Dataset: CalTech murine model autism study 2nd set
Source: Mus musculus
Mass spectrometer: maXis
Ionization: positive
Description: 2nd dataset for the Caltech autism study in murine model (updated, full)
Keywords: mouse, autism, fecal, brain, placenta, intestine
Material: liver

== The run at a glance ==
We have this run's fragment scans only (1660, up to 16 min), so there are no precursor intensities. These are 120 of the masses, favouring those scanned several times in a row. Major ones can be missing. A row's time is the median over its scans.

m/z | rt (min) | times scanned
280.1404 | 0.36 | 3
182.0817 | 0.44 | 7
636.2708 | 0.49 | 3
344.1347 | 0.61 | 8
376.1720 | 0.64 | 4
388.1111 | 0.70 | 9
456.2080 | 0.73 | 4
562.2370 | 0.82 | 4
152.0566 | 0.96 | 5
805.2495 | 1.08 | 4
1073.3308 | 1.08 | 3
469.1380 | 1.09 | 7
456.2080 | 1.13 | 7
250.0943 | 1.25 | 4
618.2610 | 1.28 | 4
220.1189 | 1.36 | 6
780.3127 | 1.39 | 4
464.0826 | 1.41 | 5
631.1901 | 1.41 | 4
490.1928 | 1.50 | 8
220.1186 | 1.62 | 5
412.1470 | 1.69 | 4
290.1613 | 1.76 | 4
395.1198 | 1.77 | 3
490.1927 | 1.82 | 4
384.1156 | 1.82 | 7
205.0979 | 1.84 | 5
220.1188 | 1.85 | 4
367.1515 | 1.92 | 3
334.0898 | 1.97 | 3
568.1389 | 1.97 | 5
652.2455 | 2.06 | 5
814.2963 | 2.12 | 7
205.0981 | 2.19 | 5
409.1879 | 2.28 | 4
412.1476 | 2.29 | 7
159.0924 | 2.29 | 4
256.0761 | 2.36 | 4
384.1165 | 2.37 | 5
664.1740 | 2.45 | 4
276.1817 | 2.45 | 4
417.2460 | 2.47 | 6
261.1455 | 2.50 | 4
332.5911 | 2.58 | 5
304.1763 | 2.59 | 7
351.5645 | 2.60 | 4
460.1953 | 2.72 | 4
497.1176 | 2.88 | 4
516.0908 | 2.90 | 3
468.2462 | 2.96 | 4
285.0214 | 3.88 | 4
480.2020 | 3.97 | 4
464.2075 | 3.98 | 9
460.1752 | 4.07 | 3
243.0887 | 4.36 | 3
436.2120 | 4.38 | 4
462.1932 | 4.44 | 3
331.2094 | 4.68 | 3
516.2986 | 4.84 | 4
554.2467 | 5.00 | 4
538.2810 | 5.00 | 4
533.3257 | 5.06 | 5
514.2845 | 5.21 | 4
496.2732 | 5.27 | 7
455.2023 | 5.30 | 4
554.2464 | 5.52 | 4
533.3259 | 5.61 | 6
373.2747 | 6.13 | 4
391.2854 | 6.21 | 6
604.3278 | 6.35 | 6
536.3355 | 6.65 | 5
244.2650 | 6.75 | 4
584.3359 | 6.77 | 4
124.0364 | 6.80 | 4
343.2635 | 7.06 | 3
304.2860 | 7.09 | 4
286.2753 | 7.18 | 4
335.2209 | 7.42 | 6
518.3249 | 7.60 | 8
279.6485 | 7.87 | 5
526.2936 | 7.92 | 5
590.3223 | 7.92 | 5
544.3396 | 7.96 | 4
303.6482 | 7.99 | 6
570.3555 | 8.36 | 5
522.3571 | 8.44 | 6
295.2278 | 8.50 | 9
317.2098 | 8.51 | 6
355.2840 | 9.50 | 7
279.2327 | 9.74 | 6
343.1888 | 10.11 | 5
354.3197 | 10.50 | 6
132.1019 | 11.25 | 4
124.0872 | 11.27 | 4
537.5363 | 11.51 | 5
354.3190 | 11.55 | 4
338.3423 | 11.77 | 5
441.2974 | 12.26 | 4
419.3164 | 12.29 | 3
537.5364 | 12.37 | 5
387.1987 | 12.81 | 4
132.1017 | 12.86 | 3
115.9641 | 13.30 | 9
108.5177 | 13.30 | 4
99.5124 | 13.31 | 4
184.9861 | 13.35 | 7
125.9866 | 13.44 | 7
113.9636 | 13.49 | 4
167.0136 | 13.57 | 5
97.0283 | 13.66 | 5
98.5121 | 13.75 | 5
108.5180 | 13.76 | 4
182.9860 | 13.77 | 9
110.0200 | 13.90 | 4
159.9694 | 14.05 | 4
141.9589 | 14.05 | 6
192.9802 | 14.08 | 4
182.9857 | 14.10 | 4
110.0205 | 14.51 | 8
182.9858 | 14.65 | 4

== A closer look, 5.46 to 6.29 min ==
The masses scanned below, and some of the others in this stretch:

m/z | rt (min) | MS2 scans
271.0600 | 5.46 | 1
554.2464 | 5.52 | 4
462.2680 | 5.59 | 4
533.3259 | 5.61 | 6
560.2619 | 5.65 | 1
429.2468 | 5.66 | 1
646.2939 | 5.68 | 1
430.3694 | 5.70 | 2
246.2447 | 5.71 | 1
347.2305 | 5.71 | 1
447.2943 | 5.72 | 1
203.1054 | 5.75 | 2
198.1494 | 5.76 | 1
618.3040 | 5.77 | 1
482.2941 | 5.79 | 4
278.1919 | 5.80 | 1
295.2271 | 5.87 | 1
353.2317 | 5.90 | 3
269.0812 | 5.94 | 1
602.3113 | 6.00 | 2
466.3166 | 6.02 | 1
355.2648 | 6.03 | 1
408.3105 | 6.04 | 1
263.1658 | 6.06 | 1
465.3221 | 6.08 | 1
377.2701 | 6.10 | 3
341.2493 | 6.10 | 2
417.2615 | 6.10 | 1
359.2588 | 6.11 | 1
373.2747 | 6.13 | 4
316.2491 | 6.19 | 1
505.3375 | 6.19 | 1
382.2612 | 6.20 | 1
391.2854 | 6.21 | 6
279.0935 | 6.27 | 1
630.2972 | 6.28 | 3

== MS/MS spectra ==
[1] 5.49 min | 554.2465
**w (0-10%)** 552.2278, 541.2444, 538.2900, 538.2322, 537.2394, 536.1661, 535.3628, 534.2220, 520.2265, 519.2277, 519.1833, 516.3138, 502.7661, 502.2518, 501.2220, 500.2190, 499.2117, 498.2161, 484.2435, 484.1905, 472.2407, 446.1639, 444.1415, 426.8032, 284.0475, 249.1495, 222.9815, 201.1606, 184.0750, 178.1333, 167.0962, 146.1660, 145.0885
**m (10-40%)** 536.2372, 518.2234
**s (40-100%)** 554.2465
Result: Losses from the precursor: H2O to 536.2372, 2 H2O to 518.2234. No confident formula. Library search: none.

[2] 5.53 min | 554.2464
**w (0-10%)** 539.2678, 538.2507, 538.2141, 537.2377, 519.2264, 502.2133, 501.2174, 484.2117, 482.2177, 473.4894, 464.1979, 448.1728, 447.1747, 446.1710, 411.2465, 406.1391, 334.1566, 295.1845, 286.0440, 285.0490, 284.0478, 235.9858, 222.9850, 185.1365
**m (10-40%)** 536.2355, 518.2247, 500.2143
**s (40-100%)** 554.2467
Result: Losses from the precursor: H2O to 536.2355, 2 H2O to 518.2247, 3 H2O to 500.2143. No confident formula. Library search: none.

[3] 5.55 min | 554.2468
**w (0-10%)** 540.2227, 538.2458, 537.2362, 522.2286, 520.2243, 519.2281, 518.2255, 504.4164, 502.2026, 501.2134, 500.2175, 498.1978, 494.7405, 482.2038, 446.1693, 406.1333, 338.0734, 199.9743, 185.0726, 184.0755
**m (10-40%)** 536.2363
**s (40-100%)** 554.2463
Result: Losses from the precursor: H2O to 536.2363, 2 H2O to 518.2255, 3 H2O to 500.2175. Formula candidates: C27H35F3N3O6+ 0.11. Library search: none.

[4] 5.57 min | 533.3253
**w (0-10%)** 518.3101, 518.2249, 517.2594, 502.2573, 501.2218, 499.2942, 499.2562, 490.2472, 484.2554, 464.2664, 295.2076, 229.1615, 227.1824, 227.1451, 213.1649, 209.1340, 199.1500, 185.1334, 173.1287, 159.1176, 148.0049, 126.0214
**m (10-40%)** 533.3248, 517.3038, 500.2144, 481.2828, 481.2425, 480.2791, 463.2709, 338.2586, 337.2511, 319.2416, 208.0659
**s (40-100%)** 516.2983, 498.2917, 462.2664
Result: Formula C26H45NO7S, ion [M+NH4]+. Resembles Taurocholic acid (CC(CCC(O)=NCCS(=O)(=O)O)C1CCC2C3C(O)CC4CC(O)CCC4(C)C3CC(O)C12C) but not peak for peak; possibly an isomer. Belongs to Lipids and lipid-like molecules > Steroids and steroid derivatives.
Fragment ions: 533.3248 = precursor | 516.2983 = C26H46NO7S+ (NH3 lost) | 498.2917 = C26H44NO6S+ (H2O + NH3 lost) | 480.2791 = C26H42NO5S+ (2 H2O + NH3 lost) | 338.2586 = C19H34N2O3+• | 295.2076 = C13H31N2O3S+ | 229.1615 = C13H25OS+ | 227.1824 = C14H27S+ | 227.1451 = C16H19O+ | 213.1649 = C16H21+ | 208.0659 = C7H14NO4S+ | 199.1500 = C15H19+ | 185.1334 = C14H17+ | 159.1176 = C12H15+

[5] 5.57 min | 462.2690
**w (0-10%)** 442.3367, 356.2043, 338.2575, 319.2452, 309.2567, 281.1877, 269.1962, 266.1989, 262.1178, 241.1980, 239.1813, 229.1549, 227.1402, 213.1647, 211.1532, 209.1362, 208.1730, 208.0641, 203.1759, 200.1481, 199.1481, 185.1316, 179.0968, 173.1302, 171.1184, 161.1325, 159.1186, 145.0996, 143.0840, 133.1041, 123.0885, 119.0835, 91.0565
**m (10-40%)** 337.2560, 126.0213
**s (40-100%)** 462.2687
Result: Best ion formula, uncertain: C26H40NO4S+. Likely class: Steroids and steroid derivatives. Possibly formed in the source.
Fragment ions: 462.2687 = precursor | 356.2043 = C22H30NOS+ | 309.2567 = C23H33+ | 269.1962 = C16H29OS+ | 241.1980 = C15H29S+ | 239.1813 = C18H23+ | 213.1647 = C16H21+ | 211.1532 = C13H23S+ | 209.1362 = C13H21S+ | 208.0641 = C7H14NO4S+ | 200.1481 = C11H22NS+ | 199.1481 = C15H19+ | 171.1184 = C13H15+ | 161.1325 = C12H17+ | 159.1186 = C12H15+ | 133.1041 = C7H17S+ | 126.0213 = C2H8NO3S+

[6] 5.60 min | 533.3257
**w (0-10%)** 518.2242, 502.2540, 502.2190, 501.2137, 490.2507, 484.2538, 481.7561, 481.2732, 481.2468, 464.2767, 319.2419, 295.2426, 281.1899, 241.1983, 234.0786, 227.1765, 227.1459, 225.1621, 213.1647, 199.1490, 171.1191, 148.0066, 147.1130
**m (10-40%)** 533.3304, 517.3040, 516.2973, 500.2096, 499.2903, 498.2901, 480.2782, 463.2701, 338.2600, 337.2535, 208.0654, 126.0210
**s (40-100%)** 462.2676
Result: Tentative: Taurocholic acid (C26H45NO7S, [M+NH4]+), CC(CCC(O)=NCCS(=O)(=O)O)C1CCC2C3C(O)CC4CC(O)CCC4(C)C3CC(O)C12C, or a close isomer.
Fragment ions: 533.3304 = precursor | 516.2973 = C26H46NO7S+ (NH3 lost) | 498.2901 = C26H44NO6S+ (H2O + NH3 lost) | 480.2782 = C26H42NO5S+ (2 H2O + NH3 lost) | 462.2676 = C26H40NO4S+ | 241.1983 = C15H29S+ | 227.1765 = C12H23N2O2+ | 227.1459 = C13H23OS+ | 225.1621 = C12H21N2O2+ | 213.1647 = C16H21+ | 208.0654 = C7H14NO4S+ | 199.1490 = C15H19+ | 147.1130 = C6H15N2O2+

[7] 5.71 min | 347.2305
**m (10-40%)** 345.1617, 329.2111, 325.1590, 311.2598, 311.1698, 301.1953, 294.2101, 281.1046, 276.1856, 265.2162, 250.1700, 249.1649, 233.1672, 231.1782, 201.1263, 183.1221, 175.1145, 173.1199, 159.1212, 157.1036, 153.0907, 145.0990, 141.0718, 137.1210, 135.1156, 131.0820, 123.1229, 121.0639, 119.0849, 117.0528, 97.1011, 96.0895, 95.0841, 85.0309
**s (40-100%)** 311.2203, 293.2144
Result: Low-mass fragments fit 97.1011 C7H13+. No confident formula. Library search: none.

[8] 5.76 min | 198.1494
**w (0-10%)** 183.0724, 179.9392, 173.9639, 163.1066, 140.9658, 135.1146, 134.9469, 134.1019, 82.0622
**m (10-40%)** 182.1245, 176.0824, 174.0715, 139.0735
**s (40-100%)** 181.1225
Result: Best ion formula, uncertain: C11H20NO2+. Another ion of the same compound would help confirm this.
Fragment ions: 181.1225 = C11H17O2+ (NH3 lost)

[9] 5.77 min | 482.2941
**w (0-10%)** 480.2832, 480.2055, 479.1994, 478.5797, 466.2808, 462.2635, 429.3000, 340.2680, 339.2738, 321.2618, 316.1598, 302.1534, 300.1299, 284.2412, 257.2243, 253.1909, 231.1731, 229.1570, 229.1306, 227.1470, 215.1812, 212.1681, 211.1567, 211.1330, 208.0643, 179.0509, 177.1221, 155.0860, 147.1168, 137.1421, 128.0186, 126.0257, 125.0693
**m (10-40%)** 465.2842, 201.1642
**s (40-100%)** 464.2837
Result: Best ion formula, uncertain: C26H44NO5S+. Another ion of the same compound would help confirm this.
Fragment ions: 464.2837 = C26H42NO4S+ (H2O lost) | 339.2738 = C21H39OS+ | 321.2618 = C21H37S+ | 215.1812 = C16H23+ | 208.0643 = C7H14NO4S+ | 201.1642 = C15H21+ | 179.0509 = C13H7O+ | 147.1168 = C11H15+

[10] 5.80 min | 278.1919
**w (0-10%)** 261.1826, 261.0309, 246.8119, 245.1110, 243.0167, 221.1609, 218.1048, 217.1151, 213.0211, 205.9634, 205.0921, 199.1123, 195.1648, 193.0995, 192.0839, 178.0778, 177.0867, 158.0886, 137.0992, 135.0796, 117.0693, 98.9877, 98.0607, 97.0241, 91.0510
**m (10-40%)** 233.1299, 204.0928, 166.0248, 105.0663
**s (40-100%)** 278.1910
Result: Best ion formula, uncertain: C20H24N+. This scan alone may not settle the call.

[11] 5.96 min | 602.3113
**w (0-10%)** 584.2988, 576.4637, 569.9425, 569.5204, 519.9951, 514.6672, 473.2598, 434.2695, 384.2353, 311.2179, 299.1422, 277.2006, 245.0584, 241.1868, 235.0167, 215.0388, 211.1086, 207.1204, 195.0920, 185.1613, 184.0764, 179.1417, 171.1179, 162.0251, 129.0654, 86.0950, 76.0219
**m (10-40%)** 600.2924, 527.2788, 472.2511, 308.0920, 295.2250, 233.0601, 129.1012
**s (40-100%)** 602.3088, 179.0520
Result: Best ion formula, uncertain: C28H48N3O9S+. Likely class: Carboxylic acids and derivatives.
Fragment ions: 602.3088 = precursor | 584.2988 = C28H46N3O8S+ (H2O lost) | 527.2788 = C26H43N2O7S+ (C2H5NO2 lost) | 473.2598 = C24H41O7S+ | 295.2250 = C13H31N2O5+ | 235.0167 = C10H7N2O3S+ | 215.0388 = C9H11O4S+ | 211.1086 = C10H15N2O3+ | 207.1204 = C13H19S+ | 195.0920 = C13H11N2+ | 179.1417 = C10H17N3+• | 171.1179 = C13H15+ | 162.0251 = C8H6N2S+• | 129.0654 = C5H9N2O2+ | 76.0219 = C2H6NS+

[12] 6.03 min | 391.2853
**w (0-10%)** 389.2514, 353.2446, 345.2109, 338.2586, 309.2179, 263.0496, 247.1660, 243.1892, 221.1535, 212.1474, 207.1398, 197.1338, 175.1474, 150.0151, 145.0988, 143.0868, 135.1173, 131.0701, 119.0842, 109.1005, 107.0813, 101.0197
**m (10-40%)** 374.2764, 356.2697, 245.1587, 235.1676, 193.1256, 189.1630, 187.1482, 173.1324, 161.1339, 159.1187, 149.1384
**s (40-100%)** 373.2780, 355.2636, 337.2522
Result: Composition C24H39O4+; not identified further. Likely class: Steroids and steroid derivatives.
Fragment ions: 355.2636 = C24H35O2+ (2 H2O lost) | 337.2522 = C24H33O+ (3 H2O lost) | 221.1535 = C14H21O2+ | 207.1398 = C13H19O2+ | 197.1338 = C15H17+ | 189.1630 = C14H21+ | 187.1482 = C14H19+ | 175.1474 = C13H19+ | 173.1324 = C13H17+ | 161.1339 = C12H17+ | 143.0868 = C11H11+ | 135.1173 = C10H15+ | 131.0701 = C6H11O3+ | 109.1005 = C8H13+

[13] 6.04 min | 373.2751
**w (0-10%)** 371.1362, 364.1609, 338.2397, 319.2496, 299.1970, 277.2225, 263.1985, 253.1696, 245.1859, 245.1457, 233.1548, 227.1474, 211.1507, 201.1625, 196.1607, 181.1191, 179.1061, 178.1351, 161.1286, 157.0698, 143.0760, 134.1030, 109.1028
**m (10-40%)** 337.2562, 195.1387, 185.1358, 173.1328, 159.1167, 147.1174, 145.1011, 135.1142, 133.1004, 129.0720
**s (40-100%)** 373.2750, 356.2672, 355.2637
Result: Composition C24H37O3+; not identified further.
Fragment ions: 373.2750 = precursor | 355.2637 = C24H35O2+ (H2O lost) | 337.2562 = C24H33O+ (2 H2O lost) | 233.1548 = C15H21O2+ | 195.1387 = C12H19O2+ | 179.1061 = C11H15O2+ | 173.1328 = C13H17+ | 159.1167 = C12H15+ | 147.1174 = C11H15+ | 145.1011 = C11H13+ | 133.1004 = C10H13+ | 109.1028 = C8H13+

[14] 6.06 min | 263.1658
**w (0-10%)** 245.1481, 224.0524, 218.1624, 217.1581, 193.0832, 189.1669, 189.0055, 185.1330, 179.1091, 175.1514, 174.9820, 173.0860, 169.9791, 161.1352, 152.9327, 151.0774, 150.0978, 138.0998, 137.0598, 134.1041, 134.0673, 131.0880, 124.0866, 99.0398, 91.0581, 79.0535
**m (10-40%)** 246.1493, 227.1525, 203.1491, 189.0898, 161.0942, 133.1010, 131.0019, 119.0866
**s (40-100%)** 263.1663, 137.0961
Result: Best ion formula, uncertain: C16H23O3+.

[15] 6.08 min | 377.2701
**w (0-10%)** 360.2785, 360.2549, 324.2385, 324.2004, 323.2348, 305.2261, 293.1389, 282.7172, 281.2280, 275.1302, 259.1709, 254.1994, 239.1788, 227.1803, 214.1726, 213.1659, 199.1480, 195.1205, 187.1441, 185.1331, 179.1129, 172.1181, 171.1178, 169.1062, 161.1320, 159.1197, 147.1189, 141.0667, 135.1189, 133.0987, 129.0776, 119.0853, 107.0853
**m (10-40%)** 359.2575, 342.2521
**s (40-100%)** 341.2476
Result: Composition C23H37O4+; not identified further.
Fragment ions: 359.2575 = C23H35O3+ (H2O lost) | 341.2476 = C23H33O2+ (2 H2O lost) | 305.2261 = C23H29+ | 281.2280 = C21H29+ | 259.1709 = C17H23O2+ | 227.1803 = C17H23+ | 213.1659 = C16H21+ | 199.1480 = C15H19+ | 185.1331 = C14H17+ | 107.0853 = C8H11+

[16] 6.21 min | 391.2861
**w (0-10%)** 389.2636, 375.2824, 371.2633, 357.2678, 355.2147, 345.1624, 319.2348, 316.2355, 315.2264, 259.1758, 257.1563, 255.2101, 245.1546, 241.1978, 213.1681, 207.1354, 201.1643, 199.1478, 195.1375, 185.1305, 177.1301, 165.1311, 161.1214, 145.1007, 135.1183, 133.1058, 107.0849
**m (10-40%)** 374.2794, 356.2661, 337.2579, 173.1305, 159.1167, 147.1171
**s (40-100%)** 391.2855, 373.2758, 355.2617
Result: [M+H-H2O]+ of C24H40O5. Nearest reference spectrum cholic acid, CC(CCC(=O)O)C1CCC2C3C(O)CC4CC(O)CCC4(C)C3CC(O)C12C; the fit is partial, so an isomer is as likely. Compound class: Lipids and lipid-like molecules / Steroids and steroid derivatives.
Fragment ions: 391.2855 = precursor | 373.2758 = C24H37O3+ (H2O lost) | 355.2617 = C24H35O2+ (2 H2O lost) | 245.1546 = C16H21O2+ | 201.1643 = C15H21+ | 199.1478 = C15H19+ | 159.1167 = C12H15+ | 147.1171 = C11H15+ | 145.1007 = C11H13+ | 135.1183 = C10H15+ | 107.0849 = C8H11+

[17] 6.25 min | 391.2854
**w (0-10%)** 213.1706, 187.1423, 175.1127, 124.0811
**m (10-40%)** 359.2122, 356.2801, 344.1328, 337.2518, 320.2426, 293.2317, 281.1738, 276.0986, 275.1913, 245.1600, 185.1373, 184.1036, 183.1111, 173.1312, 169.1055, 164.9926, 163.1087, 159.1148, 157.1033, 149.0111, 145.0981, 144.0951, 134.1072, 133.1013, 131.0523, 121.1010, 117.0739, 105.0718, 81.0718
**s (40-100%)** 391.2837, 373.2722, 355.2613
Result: Composition C24H39O4+; not identified further.

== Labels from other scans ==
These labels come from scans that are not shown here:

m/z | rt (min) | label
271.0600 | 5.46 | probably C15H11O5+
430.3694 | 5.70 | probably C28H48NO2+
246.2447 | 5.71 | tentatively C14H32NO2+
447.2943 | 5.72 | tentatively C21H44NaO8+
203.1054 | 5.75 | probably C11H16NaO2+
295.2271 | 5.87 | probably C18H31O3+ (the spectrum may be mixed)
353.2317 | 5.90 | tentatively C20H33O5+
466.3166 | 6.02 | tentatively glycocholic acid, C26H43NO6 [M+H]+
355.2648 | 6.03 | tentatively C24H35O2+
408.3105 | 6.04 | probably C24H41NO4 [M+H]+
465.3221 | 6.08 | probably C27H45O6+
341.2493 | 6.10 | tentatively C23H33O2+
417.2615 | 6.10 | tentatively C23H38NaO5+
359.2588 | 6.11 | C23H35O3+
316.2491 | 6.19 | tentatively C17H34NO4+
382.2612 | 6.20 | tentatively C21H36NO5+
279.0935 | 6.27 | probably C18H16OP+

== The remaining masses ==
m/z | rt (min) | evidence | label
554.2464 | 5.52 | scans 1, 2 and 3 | unknown
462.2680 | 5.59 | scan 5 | tentatively C26H40NO4S+
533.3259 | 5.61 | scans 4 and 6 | tentatively Taurocholic acid or an isomer, C26H45NO7S [M+NH4]+
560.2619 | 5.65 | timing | probably [M+2Na-H]+ of the molecule that gives 533.3259 (tentatively Taurocholic acid or an isomer)
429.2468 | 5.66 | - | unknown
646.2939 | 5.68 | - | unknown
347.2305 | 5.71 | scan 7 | unknown
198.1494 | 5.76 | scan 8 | tentatively C11H20NO2+
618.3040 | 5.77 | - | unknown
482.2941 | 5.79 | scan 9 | tentatively C26H44NO5S+
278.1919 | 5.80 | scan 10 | tentatively C20H24N+
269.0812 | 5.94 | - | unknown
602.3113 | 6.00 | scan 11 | tentatively C28H48N3O9S+
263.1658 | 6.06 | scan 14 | tentatively C16H23O3+
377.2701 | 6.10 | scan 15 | C23H37O4+
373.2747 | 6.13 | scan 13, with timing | probably [M+H-2H2O]+ of the molecule that gives 391.2854 (tentatively cholic acid or an isomer)
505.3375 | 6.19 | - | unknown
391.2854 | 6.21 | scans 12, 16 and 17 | tentatively cholic acid or an isomer, C24H40O5 [M+H-H2O]+
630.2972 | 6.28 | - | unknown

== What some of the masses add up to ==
- At 5.61 min, 2 masses probably come from one molecule, tentatively Taurocholic acid or an isomer (C26H45NO7S): 533.3259 [M+NH4]+ and 560.2619 [M+2Na-H]+.
- At 6.21 min, 2 masses probably come from one molecule, tentatively cholic acid or an isomer (C24H40O5): 391.2854 [M+H-H2O]+ and 373.2747 [M+H-2H2O]+.